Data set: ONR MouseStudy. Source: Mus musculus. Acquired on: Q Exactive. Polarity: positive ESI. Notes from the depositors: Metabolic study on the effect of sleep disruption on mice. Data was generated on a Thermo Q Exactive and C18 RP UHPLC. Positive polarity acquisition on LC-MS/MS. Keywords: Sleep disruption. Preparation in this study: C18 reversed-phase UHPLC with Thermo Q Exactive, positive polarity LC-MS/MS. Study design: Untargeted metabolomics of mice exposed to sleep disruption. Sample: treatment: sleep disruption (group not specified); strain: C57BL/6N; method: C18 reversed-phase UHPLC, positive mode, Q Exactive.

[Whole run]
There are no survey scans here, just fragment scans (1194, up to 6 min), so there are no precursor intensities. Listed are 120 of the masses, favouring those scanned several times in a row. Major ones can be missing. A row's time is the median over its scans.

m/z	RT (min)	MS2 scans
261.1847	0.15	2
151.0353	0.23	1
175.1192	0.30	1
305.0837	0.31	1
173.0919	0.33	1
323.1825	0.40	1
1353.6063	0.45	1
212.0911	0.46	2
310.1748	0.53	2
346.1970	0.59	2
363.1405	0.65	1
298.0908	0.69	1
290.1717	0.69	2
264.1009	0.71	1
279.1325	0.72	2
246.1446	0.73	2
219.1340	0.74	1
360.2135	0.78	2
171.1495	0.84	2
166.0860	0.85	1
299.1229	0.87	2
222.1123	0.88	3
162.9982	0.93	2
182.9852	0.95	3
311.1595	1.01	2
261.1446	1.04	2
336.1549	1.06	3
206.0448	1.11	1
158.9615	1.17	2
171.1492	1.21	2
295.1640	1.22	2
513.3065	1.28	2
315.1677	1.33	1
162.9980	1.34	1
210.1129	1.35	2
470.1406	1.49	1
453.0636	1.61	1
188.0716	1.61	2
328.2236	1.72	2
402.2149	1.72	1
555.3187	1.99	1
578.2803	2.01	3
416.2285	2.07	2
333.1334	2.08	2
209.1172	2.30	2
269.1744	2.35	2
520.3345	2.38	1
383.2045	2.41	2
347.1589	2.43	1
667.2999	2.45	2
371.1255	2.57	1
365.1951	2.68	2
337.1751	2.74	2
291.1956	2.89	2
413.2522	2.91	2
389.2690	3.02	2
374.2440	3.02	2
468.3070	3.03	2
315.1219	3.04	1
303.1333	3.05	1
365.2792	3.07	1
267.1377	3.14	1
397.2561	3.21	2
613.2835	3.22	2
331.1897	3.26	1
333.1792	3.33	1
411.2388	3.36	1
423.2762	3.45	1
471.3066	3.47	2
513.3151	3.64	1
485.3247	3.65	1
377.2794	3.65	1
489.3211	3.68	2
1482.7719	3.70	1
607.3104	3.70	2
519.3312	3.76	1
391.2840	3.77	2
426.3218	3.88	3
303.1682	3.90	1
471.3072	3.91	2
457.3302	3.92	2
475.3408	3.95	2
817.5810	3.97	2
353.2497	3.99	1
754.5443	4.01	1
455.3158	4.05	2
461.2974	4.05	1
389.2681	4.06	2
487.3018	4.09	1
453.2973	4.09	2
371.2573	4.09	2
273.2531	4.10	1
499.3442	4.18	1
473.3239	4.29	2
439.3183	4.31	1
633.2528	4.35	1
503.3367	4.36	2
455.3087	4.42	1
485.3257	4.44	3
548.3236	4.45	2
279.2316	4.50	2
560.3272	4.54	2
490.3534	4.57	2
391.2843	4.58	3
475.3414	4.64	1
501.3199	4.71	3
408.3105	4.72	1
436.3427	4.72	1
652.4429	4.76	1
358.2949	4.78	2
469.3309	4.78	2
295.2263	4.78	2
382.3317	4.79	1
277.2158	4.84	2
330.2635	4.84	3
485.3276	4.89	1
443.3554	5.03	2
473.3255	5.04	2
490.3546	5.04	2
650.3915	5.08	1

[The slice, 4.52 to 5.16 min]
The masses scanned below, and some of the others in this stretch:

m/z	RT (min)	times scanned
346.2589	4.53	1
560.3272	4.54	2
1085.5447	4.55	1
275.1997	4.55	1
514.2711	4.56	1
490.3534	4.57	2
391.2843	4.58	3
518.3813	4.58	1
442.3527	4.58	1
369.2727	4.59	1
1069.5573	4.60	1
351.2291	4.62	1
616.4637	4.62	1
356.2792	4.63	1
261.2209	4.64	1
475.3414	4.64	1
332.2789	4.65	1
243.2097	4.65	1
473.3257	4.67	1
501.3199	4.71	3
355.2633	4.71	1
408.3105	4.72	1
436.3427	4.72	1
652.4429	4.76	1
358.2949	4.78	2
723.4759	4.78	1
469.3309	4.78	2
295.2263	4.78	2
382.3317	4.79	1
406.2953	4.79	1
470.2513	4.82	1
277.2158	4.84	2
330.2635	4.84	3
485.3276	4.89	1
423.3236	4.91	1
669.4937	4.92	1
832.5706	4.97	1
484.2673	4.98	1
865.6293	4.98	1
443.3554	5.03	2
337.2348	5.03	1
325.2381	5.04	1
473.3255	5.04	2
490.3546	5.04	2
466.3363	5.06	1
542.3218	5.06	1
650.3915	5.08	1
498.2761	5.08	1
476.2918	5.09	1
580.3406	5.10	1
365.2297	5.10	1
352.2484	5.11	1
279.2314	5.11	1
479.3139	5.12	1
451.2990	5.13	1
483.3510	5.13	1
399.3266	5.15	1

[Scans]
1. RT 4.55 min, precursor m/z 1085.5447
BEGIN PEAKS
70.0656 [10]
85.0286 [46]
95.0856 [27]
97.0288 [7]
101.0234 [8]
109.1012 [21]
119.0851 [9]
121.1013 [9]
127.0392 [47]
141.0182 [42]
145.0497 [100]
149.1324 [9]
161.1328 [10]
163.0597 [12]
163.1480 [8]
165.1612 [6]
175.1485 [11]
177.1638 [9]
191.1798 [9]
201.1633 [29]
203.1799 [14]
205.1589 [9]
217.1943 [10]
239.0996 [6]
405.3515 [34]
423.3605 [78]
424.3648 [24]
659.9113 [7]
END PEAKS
By mass alone: 163.1480 C12H19+, 161.1328 C12H17+, 149.1324 C11H17+, 121.1013 C9H13+, 119.0851 C9H11+, 109.1012 C8H13+, 101.0234 C4H5O3+, 97.0288 C5H5O2+, 95.0856 C7H11+, 85.0286 C4H5O2+, 70.0656 C4H8N+.

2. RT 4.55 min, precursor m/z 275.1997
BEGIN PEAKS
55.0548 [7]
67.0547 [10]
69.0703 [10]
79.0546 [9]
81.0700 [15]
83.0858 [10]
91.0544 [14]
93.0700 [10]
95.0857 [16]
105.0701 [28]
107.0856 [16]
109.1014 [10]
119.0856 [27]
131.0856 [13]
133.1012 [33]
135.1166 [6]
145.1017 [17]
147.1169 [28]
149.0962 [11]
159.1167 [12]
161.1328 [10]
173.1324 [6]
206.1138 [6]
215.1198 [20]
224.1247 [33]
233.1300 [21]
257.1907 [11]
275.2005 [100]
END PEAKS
The ion is C18H27O2+. Likely class: Fatty Acyls.
Peak formulas, by exact mass:
  m/z 55.0548 C4H7+
  m/z 67.0547 C5H7+
  m/z 69.0703 C5H9+
  m/z 79.0546 C6H7+
  m/z 81.0700 C6H9+
  m/z 83.0858 C6H11+
  m/z 91.0544 C7H7+
  m/z 93.0700 C7H9+
  m/z 95.0857 C7H11+
  m/z 105.0701 C8H9+
  m/z 107.0856 C8H11+
  m/z 109.1014 C8H13+
  m/z 119.0856 C9H11+
  m/z 131.0856 C10H11+
  m/z 133.1012 C10H13+
  m/z 135.1166 C10H15+
  m/z 145.1017 C11H13+
  m/z 147.1169 C11H15+
  m/z 149.0962 C10H13O+
  m/z 159.1167 C12H15+
  m/z 161.1328 C12H17+
  m/z 173.1324 C13H17+
  m/z 257.1907 C18H25O+ (H2O lost)
  m/z 275.2005 C18H27O2+ precursor

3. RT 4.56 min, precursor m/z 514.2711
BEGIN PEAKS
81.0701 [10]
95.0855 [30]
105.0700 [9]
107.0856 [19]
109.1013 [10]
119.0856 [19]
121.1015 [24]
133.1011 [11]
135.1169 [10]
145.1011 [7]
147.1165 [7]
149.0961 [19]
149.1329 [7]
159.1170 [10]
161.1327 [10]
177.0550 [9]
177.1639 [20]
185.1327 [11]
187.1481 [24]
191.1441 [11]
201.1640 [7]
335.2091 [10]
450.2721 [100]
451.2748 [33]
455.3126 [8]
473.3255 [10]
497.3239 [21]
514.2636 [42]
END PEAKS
By mass alone: 161.1327 C12H17+, 159.1170 C12H15+, 149.1329 C11H17+, 147.1165 C11H15+, 145.1011 C11H13+, 135.1169 C10H15+, 133.1011 C10H13+, 121.1015 C9H13+, 119.0856 C9H11+, 109.1013 C8H13+, 107.0856 C8H11+, 105.0700 C8H9+, 95.0855 C7H11+, 81.0701 C6H9+.

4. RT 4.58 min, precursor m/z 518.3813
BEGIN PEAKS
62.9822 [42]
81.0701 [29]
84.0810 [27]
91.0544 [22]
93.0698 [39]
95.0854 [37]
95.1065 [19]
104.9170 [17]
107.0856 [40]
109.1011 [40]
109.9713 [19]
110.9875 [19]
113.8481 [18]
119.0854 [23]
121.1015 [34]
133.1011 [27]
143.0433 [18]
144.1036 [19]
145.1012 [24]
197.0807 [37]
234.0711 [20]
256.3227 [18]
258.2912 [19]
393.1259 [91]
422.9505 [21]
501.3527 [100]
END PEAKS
By mass alone: 145.1012 C11H13+, 133.1011 C10H13+, 121.1015 C9H13+, 119.0854 C9H11+, 109.1011 C8H13+, 107.0856 C8H11+, 95.0854 C7H11+, 93.0698 C7H9+, 91.0544 C7H7+, 84.0810 C5H10N+, 81.0701 C6H9+. Possible markers: 91.0544 (benzyl or tropylium), 84.0810 (lysine or pipecolate immonium).

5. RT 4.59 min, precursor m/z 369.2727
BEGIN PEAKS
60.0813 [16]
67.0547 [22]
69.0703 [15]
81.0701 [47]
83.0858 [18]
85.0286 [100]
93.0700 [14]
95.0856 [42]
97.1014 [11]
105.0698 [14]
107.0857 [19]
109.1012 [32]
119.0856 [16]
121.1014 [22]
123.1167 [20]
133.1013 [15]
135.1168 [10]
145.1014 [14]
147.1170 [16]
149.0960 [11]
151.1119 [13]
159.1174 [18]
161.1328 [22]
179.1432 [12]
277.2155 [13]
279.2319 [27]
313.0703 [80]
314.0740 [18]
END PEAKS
By mass alone: 161.1328 C12H17+, 159.1174 C12H15+, 147.1170 C11H15+, 145.1014 C11H13+, 135.1168 C10H15+, 133.1013 C10H13+, 123.1167 C9H15+, 121.1014 C9H13+, 119.0856 C9H11+, 109.1012 C8H13+, 107.0857 C8H11+, 105.0698 C8H9+, 97.1014 C7H13+, 95.0856 C7H11+, 93.0700 C7H9+, 85.0286 C4H5O2+, 83.0858 C6H11+, 81.0701 C6H9+, 69.0703 C5H9+, 67.0547 C5H7+, 60.0813 C3H10N+. Possible markers: 85.0286 (the acylcarnitine marker).

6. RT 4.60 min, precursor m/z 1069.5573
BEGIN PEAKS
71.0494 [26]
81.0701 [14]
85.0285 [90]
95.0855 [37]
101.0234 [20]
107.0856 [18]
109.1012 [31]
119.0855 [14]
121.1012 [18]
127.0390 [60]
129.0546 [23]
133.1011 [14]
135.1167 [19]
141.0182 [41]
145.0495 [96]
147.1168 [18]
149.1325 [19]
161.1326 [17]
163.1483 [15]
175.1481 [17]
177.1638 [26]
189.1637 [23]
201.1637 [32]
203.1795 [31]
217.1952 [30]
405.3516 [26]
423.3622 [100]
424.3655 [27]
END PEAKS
[M+H]+ of C54H84O21; probably Soyasaponin bg, CC1=C(O)C(=O)CC(OC2CC(C)(C)CC3C4=CCC5C6(C)CCC(OC7OC(C(=O)O)C(O)C(O)C7OC7OC(CO)C(O)C(O)C7OC7OC(C)C(O)C(O)C7O)C(C)(CO)C6CCC5(C)C4(C)CCC23C)O1 or a near isomer.
Possible structures (probability):
  Soyasaponin bg, CC1=C(O)C(=O)CC(OC2CC(C)(C)CC3C4=CCC5C6(C)CCC(OC7OC(C(=O)O)C(O)C(O)C7OC7OC(CO)C(O)C(O)C7OC7OC(C)C(O)C(O)C7O)C(C)(CO)C6CCC5(C)C4(C)CCC23C)O1 as [M+H]+: 0.21
  Primulic acid, CC1OC(OC2C(OC3CCC4(C)C(CCC5(C)C4CC=C4C6CC(C)(C)CCC6(CO)C(O)CC45C)C3(C)C)OC(C(=O)O)C(OC3OC(COC4OC(CO)C(O)C(O)C4O)C(O)C(O)C3O)C2O)C(O)C(O)C1O as [M+H-2H2O]+: 0.03
  not listed: 0.76
Peak formulas, by exact mass:
  m/z 71.0494 C4H7O+
  m/z 81.0701 C6H9+
  m/z 85.0285 C4H5O2+
  m/z 95.0855 C7H11+
  m/z 101.0234 C4H5O3+
  m/z 107.0856 C8H11+
  m/z 109.1012 C8H13+
  m/z 119.0855 C9H11+
  m/z 121.1012 C9H13+
  m/z 127.0390 C6H7O3+
  m/z 129.0546 C6H9O3+
  m/z 133.1011 C10H13+
  m/z 135.1167 C10H15+
  m/z 141.0182 C6H5O4+
  m/z 145.0495 C6H9O4+
  m/z 147.1168 C11H15+
  m/z 149.1325 C11H17+
  m/z 161.1326 C12H17+
  m/z 163.1483 C12H19+
  m/z 175.1481 C13H19+
  m/z 177.1638 C13H21+
  m/z 189.1637 C14H21+
  m/z 201.1637 C15H21+
  m/z 203.1795 C15H23+
  m/z 217.1952 C16H25+
  m/z 405.3516 C30H45+
  m/z 423.3622 C30H47O+

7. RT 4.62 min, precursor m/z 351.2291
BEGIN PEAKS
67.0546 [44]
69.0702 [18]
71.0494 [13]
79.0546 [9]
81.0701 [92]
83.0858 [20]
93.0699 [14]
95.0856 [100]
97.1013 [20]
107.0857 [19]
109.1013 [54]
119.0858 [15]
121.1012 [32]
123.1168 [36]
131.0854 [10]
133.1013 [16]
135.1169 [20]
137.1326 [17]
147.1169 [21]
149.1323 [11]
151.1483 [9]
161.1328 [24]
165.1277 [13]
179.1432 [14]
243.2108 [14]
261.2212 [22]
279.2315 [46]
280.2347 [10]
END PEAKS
Best ion formula, uncertain: C24H31O2+. May be an in-source fragment.
Peak formulas, by exact mass:
  m/z 67.0546 C5H7+
  m/z 69.0702 C5H9+
  m/z 71.0494 C4H7O+
  m/z 79.0546 C6H7+
  m/z 81.0701 C6H9+
  m/z 83.0858 C6H11+
  m/z 93.0699 C7H9+
  m/z 95.0856 C7H11+
  m/z 97.1013 C7H13+
  m/z 107.0857 C8H11+
  m/z 109.1013 C8H13+
  m/z 119.0858 C9H11+
  m/z 121.1012 C9H13+
  m/z 123.1168 C9H15+
  m/z 131.0854 C10H11+
  m/z 133.1013 C10H13+
  m/z 135.1169 C10H15+
  m/z 137.1326 C10H17+
  m/z 147.1169 C11H15+
  m/z 149.1323 C11H17+
  m/z 151.1483 C11H19+
  m/z 161.1328 C12H17+
  m/z 165.1277 C11H17O+
  m/z 179.1432 C12H19O+
  m/z 243.2108 C18H27+

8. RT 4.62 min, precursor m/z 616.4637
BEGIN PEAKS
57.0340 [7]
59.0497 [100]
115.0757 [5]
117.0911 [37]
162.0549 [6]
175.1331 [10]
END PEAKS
Likely PPG (10), CC(O)COC(C)COC(C)COC(C)COC(C)COC(C)COC(C)COC(C)COC(C)COC(C)CO (C30H62O11, [M+NH4]+). Likely class: Organooxygen compounds.
Possible structures for C30H62O11 [M+NH4]+ (probability):
  PPG (10), CC(O)COC(C)COC(C)COC(C)COC(C)COC(C)COC(C)COC(C)COC(C)COC(C)CO: 0.85
  CC(O)COC(C)COC(C)COC(C)COC(C)COCC(C)OCC(C)OCC(C)OCC(C)OCC(C)O: 0.04
  not listed: 0.11
Peak formulas, by exact mass:
  m/z 57.0340 C3H5O+
  m/z 59.0497 C3H7O+
  m/z 115.0757 C6H11O2+
  m/z 117.0911 C6H13O2+
  m/z 162.0549 C9H8NO2+
  m/z 175.1331 C9H19O3+

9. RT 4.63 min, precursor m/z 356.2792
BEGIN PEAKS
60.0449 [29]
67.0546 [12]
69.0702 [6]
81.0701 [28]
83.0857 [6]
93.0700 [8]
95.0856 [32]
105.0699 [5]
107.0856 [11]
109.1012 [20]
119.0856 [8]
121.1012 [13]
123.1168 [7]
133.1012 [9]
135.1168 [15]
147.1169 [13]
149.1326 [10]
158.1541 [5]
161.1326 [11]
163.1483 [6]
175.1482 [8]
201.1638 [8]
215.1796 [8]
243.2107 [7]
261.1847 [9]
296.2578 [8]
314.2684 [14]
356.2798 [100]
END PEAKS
Likely formula C20H37NO4 ([M+H]+, ion C20H38NO4+).
Peak formulas, by exact mass:
  m/z 60.0449 C2H6NO+
  m/z 67.0546 C5H7+
  m/z 69.0702 C5H9+
  m/z 81.0701 C6H9+
  m/z 83.0857 C6H11+
  m/z 93.0700 C7H9+
  m/z 95.0856 C7H11+
  m/z 105.0699 C8H9+
  m/z 107.0856 C8H11+
  m/z 109.1012 C8H13+
  m/z 119.0856 C9H11+
  m/z 121.1012 C9H13+
  m/z 123.1168 C9H15+
  m/z 133.1012 C10H13+
  m/z 135.1168 C10H15+
  m/z 147.1169 C11H15+
  m/z 149.1326 C11H17+
  m/z 158.1541 C9H20NO+
  m/z 161.1326 C12H17+
  m/z 163.1483 C12H19+
  m/z 175.1482 C13H19+
  m/z 243.2107 C18H27+
  m/z 261.1847 C17H25O2+
  m/z 296.2578 C18H34NO2+ (C2H4O2 lost)
  m/z 314.2684 C18H36NO3+ (C2H2O lost)
  m/z 356.2798 C20H38NO4+ precursor

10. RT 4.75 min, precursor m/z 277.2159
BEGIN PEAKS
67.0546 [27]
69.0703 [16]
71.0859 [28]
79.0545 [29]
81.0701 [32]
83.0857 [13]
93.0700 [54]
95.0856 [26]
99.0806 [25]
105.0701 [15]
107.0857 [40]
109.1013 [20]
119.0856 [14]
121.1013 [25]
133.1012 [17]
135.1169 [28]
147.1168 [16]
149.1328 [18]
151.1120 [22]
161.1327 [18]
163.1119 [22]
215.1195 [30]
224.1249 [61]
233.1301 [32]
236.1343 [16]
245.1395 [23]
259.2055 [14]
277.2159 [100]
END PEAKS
The ion is C18H29O2+.
Peak formulas, by exact mass:
  m/z 67.0546 C5H7+
  m/z 69.0703 C5H9+
  m/z 71.0859 C5H11+
  m/z 79.0545 C6H7+
  m/z 81.0701 C6H9+
  m/z 83.0857 C6H11+
  m/z 93.0700 C7H9+
  m/z 95.0856 C7H11+
  m/z 99.0806 C6H11O+
  m/z 105.0701 C8H9+
  m/z 107.0857 C8H11+
  m/z 109.1013 C8H13+
  m/z 119.0856 C9H11+
  m/z 121.1013 C9H13+
  m/z 133.1012 C10H13+
  m/z 135.1169 C10H15+
  m/z 147.1168 C11H15+
  m/z 149.1328 C11H17+
  m/z 151.1120 C10H15O+
  m/z 161.1327 C12H17+
  m/z 163.1119 C11H15O+
  m/z 259.2055 C18H27O+ (H2O lost)
  m/z 277.2159 C18H29O2+ precursor

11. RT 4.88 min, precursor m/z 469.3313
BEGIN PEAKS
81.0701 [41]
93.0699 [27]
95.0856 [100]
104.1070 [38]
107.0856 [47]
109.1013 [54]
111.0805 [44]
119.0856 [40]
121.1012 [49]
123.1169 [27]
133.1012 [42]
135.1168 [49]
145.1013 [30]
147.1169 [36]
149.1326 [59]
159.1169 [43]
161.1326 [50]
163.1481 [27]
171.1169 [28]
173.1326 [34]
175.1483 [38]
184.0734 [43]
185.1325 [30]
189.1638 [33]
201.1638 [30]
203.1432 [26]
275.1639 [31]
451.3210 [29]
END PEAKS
Neutral losses: H2O to 451.3210. By mass alone: 173.1326 C13H17+, 171.1169 C13H15+, 163.1481 C12H19+, 161.1326 C12H17+, 159.1169 C12H15+, 149.1326 C11H17+, 147.1169 C11H15+, 145.1013 C11H13+, 135.1168 C10H15+, 133.1012 C10H13+, 123.1169 C9H15+, 121.1012 C9H13+, 119.0856 C9H11+, 109.1013 C8H13+, 107.0856 C8H11+, 104.1070 C5H14NO+, 95.0856 C7H11+, 93.0699 C7H9+, 81.0701 C6H9+. Possible markers: 104.1070 (choline).

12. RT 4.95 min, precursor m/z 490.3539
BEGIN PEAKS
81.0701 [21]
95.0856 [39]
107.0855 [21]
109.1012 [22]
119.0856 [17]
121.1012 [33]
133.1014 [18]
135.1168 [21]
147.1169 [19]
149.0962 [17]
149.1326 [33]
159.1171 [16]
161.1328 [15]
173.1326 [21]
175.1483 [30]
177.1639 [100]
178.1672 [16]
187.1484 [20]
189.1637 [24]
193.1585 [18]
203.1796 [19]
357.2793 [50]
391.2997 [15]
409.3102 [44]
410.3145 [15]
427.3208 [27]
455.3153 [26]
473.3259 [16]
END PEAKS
Likely formula C29H44O5 ([M+NH4]+, ion C29H48NO5+).
Peak formulas, by exact mass:
  m/z 81.0701 C6H9+
  m/z 95.0856 C7H11+
  m/z 107.0855 C8H11+
  m/z 109.1012 C8H13+
  m/z 119.0856 C9H11+
  m/z 121.1012 C9H13+
  m/z 133.1014 C10H13+
  m/z 135.1168 C10H15+
  m/z 147.1169 C11H15+
  m/z 149.0962 C10H13O+
  m/z 149.1326 C11H17+
  m/z 159.1171 C12H15+
  m/z 161.1328 C12H17+
  m/z 173.1326 C13H17+
  m/z 175.1483 C13H19+
  m/z 177.1639 C13H21+
  m/z 187.1484 C14H19+
  m/z 189.1637 C14H21+
  m/z 193.1585 C13H21O+
  m/z 203.1796 C15H23+
  m/z 357.2793 C24H37O2+
  m/z 391.2997 C28H39O+
  m/z 409.3102 C28H41O2+
  m/z 427.3208 C28H43O3+ (CH5NO2 lost)
  m/z 455.3153 C29H43O4+ (H2O + NH3 lost)
  m/z 473.3259 C29H45O5+ (NH3 lost)

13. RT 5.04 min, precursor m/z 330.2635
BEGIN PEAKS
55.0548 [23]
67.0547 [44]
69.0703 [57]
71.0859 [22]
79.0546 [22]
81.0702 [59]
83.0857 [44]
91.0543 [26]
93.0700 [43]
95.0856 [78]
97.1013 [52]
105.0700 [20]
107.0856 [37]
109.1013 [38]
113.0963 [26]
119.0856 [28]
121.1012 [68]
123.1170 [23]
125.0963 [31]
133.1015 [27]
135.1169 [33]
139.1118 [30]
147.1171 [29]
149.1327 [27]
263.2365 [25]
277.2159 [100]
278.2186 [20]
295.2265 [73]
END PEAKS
[M+NH4]+ of C18H32O4; a weak lead is CCCCCC1OC1CC1OC1CCCCCCCC(=O)O or something close to it.
Possible structures for C18H32O4 [M+NH4]+ (probability):
  CCCCCC1OC1CC1OC1CCCCCCCC(=O)O: 0.41
  not listed: 0.59
Peak formulas, by exact mass:
  m/z 55.0548 C4H7+
  m/z 67.0547 C5H7+
  m/z 69.0703 C5H9+
  m/z 71.0859 C5H11+
  m/z 79.0546 C6H7+
  m/z 81.0702 C6H9+
  m/z 83.0857 C6H11+
  m/z 91.0543 C7H7+
  m/z 93.0700 C7H9+
  m/z 95.0856 C7H11+
  m/z 97.1013 C7H13+
  m/z 105.0700 C8H9+
  m/z 107.0856 C8H11+
  m/z 109.1013 C8H13+
  m/z 113.0963 C7H13O+
  m/z 119.0856 C9H11+
  m/z 121.1012 C9H13+
  m/z 123.1170 C9H15+
  m/z 125.0963 C8H13O+
  m/z 133.1015 C10H13+
  m/z 135.1169 C10H15+
  m/z 139.1118 C9H15O+
  m/z 147.1171 C11H15+
  m/z 149.1327 C11H17+
  m/z 277.2159 C18H29O2+ (2 H2O + NH3 lost)
  m/z 295.2265 C18H31O3+ (H2O + NH3 lost)

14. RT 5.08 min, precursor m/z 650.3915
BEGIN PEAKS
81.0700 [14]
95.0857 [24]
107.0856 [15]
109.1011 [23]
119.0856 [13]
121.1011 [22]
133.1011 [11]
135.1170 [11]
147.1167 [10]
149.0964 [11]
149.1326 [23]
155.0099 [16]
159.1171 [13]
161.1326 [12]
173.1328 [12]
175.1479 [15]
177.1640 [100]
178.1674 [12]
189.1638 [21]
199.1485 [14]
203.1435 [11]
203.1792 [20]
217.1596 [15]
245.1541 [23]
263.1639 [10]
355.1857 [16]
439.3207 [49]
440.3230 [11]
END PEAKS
Likely formula C35H52O10 ([M+NH4]+, ion C35H56NO10+).
Peak formulas, by exact mass:
  m/z 81.0700 C6H9+
  m/z 95.0857 C7H11+
  m/z 107.0856 C8H11+
  m/z 109.1011 C8H13+
  m/z 119.0856 C9H11+
  m/z 121.1011 C9H13+
  m/z 133.1011 C10H13+
  m/z 135.1170 C10H15+
  m/z 147.1167 C11H15+
  m/z 149.0964 C10H13O+
  m/z 149.1326 C11H17+
  m/z 159.1171 C12H15+
  m/z 161.1326 C12H17+
  m/z 173.1328 C13H17+
  m/z 175.1479 C13H19+
  m/z 177.1640 C13H21+
  m/z 189.1638 C14H21+
  m/z 199.1485 C15H19+
  m/z 203.1435 C14H19O+
  m/z 203.1792 C15H23+
  m/z 217.1596 C15H21O+
  m/z 245.1541 C16H21O2+
  m/z 263.1639 C16H23O3+
  m/z 439.3207 C29H43O3+

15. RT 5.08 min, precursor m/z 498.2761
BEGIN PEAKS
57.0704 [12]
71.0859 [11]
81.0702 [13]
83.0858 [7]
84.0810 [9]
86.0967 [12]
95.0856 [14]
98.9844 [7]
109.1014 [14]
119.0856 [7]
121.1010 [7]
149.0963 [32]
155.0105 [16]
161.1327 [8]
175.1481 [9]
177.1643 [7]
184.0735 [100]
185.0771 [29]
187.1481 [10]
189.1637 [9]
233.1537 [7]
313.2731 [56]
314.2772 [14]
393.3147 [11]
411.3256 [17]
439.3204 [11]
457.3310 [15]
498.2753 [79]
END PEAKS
By mass alone: 161.1327 C12H17+, 121.1010 C9H13+, 119.0856 C9H11+, 109.1014 C8H13+, 95.0856 C7H11+, 86.0967 C5H12N+, 84.0810 C5H10N+, 83.0858 C6H11+, 81.0702 C6H9+, 71.0859 C5H11+, 57.0704 C4H9+.

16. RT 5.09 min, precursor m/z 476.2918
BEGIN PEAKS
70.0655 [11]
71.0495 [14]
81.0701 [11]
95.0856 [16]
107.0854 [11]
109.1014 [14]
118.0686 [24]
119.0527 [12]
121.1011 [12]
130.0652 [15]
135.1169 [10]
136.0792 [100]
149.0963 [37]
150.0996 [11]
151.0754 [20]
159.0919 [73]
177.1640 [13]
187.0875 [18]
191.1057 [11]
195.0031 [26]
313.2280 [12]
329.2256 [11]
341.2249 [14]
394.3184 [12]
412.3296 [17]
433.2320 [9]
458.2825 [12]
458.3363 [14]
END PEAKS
Likely formula C26H41N3O3S ([M+H]+, ion C26H42N3O3S+). Likely class: Carboxylic acids and derivatives.
Possible structures for C26H41N3O3S [M+H]+ (probability):
  CCCCCCCCCC(=O)NC(Cc1c[nH]c2ccccc12)C(=O)NC(CO)CCSC (in silico): 0.18
  not listed: 0.82
Peak formulas, by exact mass:
  m/z 70.0655 C4H8N+
  m/z 71.0495 C4H7O+
  m/z 81.0701 C6H9+
  m/z 95.0856 C7H11+
  m/z 107.0854 C8H11+
  m/z 109.1014 C8H13+
  m/z 118.0686 C5H12NS+
  m/z 119.0527 C5H11OS+
  m/z 121.1011 C9H13+
  m/z 130.0652 C9H8N+
  m/z 135.1169 C10H15+
  m/z 136.0792 C5H14NOS+
  m/z 149.0963 C10H13O+
  m/z 151.0754 C9H11O2+
  m/z 159.0919 C10H11N2+
  m/z 177.1640 C13H21+
  m/z 187.0875 C11H11N2O+
  m/z 313.2280 C20H29N2O+
  m/z 341.2249 C18H33N2O2S+
  m/z 458.2825 C26H40N3O2S+ (H2O lost)

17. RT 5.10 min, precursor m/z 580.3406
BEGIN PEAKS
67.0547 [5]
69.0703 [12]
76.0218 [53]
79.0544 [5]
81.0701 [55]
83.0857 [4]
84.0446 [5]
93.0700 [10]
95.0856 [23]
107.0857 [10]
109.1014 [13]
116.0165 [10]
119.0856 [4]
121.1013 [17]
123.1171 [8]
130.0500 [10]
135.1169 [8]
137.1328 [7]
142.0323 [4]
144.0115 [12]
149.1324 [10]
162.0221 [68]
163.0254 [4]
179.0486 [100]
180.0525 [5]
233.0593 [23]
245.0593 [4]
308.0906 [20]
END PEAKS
Likely formula C30H49N3O6S ([M+H]+, ion C30H50N3O6S+). Likely class: Carboxylic acids and derivatives.
Possible structures for C30H49N3O6S [M+H]+ (probability):
  CC(C)=CCCC(C)=CCCC(C)=CCCC(C)=CCSCC(NC(=O)CCC(N)C(=O)O)C(=O)NCC(=O)O: 0.47
  CC(C)=CCCC(C)=CCCC(C)=CCCC(C)=CCNC(CCC(=O)NC(CS)C(=O)NCC(=O)O)C(=O)O: 0.14
  not listed: 0.39
Peak formulas, by exact mass:
  m/z 67.0547 C5H7+
  m/z 69.0703 C5H9+
  m/z 76.0218 C2H6NS+
  m/z 79.0544 C6H7+
  m/z 81.0701 C6H9+
  m/z 84.0446 C4H6NO+
  m/z 93.0700 C7H9+
  m/z 95.0856 C7H11+
  m/z 107.0857 C8H11+
  m/z 109.1014 C8H13+
  m/z 116.0165 C4H6NOS+
  m/z 121.1013 C9H13+
  m/z 123.1171 C9H15+
  m/z 130.0500 C5H8NO3+
  m/z 135.1169 C10H15+
  m/z 137.1328 C10H17+
  m/z 144.0115 C5H6NO2S+
  m/z 149.1324 C11H17+
  m/z 162.0221 C5H8NO3S+

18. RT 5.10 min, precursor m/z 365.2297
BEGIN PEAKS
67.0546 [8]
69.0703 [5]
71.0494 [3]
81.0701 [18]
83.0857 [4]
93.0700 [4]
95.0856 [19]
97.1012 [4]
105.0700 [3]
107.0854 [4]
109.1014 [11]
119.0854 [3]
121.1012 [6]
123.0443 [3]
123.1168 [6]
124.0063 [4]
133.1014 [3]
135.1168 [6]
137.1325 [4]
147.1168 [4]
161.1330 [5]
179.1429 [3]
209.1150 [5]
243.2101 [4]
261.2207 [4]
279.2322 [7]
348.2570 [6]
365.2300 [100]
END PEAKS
By mass alone: 161.1330 C12H17+, 147.1168 C11H15+, 137.1325 C10H17+, 135.1168 C10H15+, 133.1014 C10H13+, 123.1168 C9H15+, 121.1012 C9H13+, 119.0854 C9H11+, 109.1014 C8H13+, 107.0854 C8H11+, 105.0700 C8H9+, 97.1012 C7H13+, 95.0856 C7H11+, 93.0700 C7H9+, 83.0857 C6H11+, 81.0701 C6H9+, 69.0703 C5H9+, 67.0546 C5H7+.

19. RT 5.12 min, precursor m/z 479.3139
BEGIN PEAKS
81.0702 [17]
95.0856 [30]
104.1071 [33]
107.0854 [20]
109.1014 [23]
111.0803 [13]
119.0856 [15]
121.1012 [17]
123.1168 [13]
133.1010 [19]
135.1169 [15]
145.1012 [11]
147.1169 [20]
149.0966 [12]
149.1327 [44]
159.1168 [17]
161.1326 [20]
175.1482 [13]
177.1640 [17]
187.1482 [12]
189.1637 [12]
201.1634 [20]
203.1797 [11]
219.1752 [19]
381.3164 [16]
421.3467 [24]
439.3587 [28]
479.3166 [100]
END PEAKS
By mass alone: 161.1326 C12H17+, 159.1168 C12H15+, 149.1327 C11H17+, 149.0966 C10H13O+, 147.1169 C11H15+, 145.1012 C11H13+, 135.1169 C10H15+, 133.1010 C10H13+, 123.1168 C9H15+, 121.1012 C9H13+, 119.0856 C9H11+, 109.1014 C8H13+, 107.0854 C8H11+, 104.1071 C5H14NO+, 95.0856 C7H11+, 81.0702 C6H9+. Possible markers: 104.1071 (choline).

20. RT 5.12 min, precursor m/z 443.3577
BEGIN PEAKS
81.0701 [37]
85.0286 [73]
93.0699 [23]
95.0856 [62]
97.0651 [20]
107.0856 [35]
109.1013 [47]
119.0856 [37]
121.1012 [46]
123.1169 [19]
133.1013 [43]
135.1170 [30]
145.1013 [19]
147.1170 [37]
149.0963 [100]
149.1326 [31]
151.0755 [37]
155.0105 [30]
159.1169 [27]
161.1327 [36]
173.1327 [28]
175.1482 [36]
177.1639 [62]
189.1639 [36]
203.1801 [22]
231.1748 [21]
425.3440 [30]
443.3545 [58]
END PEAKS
By mass alone: 173.1327 C13H17+, 161.1327 C12H17+, 159.1169 C12H15+, 149.1326 C11H17+, 147.1170 C11H15+, 145.1013 C11H13+, 135.1170 C10H15+, 133.1013 C10H13+, 123.1169 C9H15+, 121.1012 C9H13+, 119.0856 C9H11+, 109.1013 C8H13+, 107.0856 C8H11+, 95.0856 C7H11+, 93.0699 C7H9+, 85.0286 C4H5O2+, 81.0701 C6H9+. Tentative formulas, best first: C23H47N4O4+ 0.14.

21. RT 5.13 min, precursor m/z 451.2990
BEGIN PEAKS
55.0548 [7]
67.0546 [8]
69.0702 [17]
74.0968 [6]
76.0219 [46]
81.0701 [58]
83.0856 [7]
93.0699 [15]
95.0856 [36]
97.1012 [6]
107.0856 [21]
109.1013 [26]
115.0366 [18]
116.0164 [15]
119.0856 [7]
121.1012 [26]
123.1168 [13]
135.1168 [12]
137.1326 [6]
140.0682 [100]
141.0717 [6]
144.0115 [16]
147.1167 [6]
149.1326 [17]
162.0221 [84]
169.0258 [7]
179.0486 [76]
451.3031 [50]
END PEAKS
Likely formula C25H42N2O3S ([M+H]+, ion C25H43N2O3S+).
Possible structures for C25H42N2O3S [M+H]+ (probability):
  S-[(2E,6E,10E)-geranylgeranyl]-cysteinylglycine, CC(C)=CCCC(C)=CCCC(C)=CCCC(C)=CCSCC(N)C(=O)NCC(=O)O: 0.47
  not listed: 0.53
Peak formulas, by exact mass:
  m/z 55.0548 C4H7+
  m/z 67.0546 C5H7+
  m/z 69.0702 C5H9+
  m/z 74.0968 C4H12N+
  m/z 76.0219 C2H6NS+
  m/z 81.0701 C6H9+
  m/z 83.0856 C6H11+
  m/z 93.0699 C7H9+
  m/z 95.0856 C7H11+
  m/z 97.1012 C7H13+
  m/z 107.0856 C8H11+
  m/z 109.1013 C8H13+
  m/z 116.0164 C4H6NOS+
  m/z 119.0856 C9H11+
  m/z 121.1012 C9H13+
  m/z 123.1168 C9H15+
  m/z 135.1168 C10H15+
  m/z 137.1326 C10H17+
  m/z 144.0115 C5H6NO2S+
  m/z 147.1167 C11H15+
  m/z 149.1326 C11H17+
  m/z 162.0221 C5H8NO3S+
  m/z 451.3031 C25H43N2O3S+ precursor

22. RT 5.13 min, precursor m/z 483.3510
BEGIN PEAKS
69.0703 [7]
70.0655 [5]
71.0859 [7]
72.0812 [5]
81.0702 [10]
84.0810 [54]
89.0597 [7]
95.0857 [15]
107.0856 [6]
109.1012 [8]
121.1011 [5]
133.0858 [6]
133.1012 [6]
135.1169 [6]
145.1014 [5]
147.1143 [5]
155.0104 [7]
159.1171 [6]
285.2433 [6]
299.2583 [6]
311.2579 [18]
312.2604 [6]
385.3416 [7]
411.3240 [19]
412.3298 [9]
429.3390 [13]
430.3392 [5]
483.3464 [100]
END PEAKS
By mass alone: 159.1171 C12H15+, 145.1014 C11H13+, 135.1169 C10H15+, 133.1012 C10H13+, 121.1011 C9H13+, 109.1012 C8H13+, 107.0856 C8H11+, 95.0857 C7H11+, 89.0597 C4H9O2+, 84.0810 C5H10N+, 81.0702 C6H9+, 72.0812 C4H10N+, 71.0859 C5H11+, 70.0655 C4H8N+, 69.0703 C5H9+. Possible markers: 84.0810 (lysine or pipecolate immonium).

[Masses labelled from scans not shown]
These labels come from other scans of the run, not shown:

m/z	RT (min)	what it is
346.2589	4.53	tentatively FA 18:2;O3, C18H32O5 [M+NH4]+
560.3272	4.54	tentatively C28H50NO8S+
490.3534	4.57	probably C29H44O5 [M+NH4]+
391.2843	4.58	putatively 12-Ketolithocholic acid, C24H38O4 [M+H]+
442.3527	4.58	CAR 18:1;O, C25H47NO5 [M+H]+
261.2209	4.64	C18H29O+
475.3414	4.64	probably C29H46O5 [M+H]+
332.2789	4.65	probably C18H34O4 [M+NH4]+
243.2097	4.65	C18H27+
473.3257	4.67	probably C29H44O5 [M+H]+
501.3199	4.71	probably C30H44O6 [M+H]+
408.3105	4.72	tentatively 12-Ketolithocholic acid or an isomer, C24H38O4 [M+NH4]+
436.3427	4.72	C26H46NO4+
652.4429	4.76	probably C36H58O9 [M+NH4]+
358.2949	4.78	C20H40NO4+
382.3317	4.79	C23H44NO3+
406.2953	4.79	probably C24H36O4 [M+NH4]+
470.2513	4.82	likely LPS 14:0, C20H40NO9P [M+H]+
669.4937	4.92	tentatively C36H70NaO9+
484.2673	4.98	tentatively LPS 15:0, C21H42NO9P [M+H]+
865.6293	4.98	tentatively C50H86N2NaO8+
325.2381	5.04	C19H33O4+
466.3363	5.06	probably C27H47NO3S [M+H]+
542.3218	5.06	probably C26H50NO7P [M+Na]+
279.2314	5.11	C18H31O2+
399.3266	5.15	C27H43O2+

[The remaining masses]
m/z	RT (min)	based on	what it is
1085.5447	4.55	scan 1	unknown
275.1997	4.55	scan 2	C18H27O2+
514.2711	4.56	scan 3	unknown
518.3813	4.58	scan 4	unknown
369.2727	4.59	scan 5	unknown
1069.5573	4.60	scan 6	likely Soyasaponin bg or an isomer, C54H84O21 [M+H]+
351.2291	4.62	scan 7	tentatively C24H31O2+
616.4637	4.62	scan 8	likely PPG (10), C30H62O11 [M+NH4]+, usually a lab contaminant
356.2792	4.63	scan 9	probably C20H37NO4 [M+H]+
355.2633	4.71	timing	probably [M+H-2H2O]+ of the molecule that gives 408.3105 (tentatively 12-Ketolithocholic acid or an isomer)
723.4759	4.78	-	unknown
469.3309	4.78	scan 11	unknown
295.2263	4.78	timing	probably [M+H-H2O]+ of the molecule that gives 330.2635 (tentatively CCCCCC1OC1CC1OC1CCCCCCCC(=O)O or an isomer)
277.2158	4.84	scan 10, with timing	probably [M+H-2H2O]+ of the molecule that gives 330.2635 (tentatively CCCCCC1OC1CC1OC1CCCCCCCC(=O)O or an isomer)
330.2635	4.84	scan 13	tentatively CCCCCC1OC1CC1OC1CCCCCCCC(=O)O or an isomer, C18H32O4 [M+NH4]+
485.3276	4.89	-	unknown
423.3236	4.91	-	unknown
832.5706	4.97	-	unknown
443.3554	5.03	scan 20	unknown
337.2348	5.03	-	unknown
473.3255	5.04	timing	probably [M+H]+ of the molecule that gives 490.3546 (C29H44O5)
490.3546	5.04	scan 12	probably C29H44O5 [M+NH4]+
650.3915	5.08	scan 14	probably C35H52O10 [M+NH4]+
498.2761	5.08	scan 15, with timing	probably [M+Na]+ of the molecule that gives 476.2918 (C26H41N3O3S)
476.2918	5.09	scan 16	probably C26H41N3O3S [M+H]+
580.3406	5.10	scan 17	probably C30H49N3O6S [M+H]+
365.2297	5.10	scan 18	unknown
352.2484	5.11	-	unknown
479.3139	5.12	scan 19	unknown
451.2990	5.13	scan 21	probably C25H42N2O3S [M+H]+
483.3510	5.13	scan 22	unknown

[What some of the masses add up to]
- At 4.72 min, 2 masses probably come from one molecule, tentatively 12-Ketolithocholic acid or an isomer (C24H38O4): 408.3105 [M+NH4]+ and 355.2633 [M+H-2H2O]+.
- At 4.84 min, 3 masses probably come from one molecule, tentatively CCCCCC1OC1CC1OC1CCCCCCCC(=O)O or an isomer (C18H32O4): 330.2635 [M+NH4]+, 295.2263 [M+H-H2O]+ and 277.2158 [M+H-2H2O]+.
- At 5.04 min, 2 masses probably come from one molecule, C29H44O5: 490.3546 [M+NH4]+ and 473.3255 [M+H]+.
- At 5.09 min, 2 masses probably come from one molecule, C26H41N3O3S: 476.2918 [M+H]+ and 498.2761 [M+Na]+.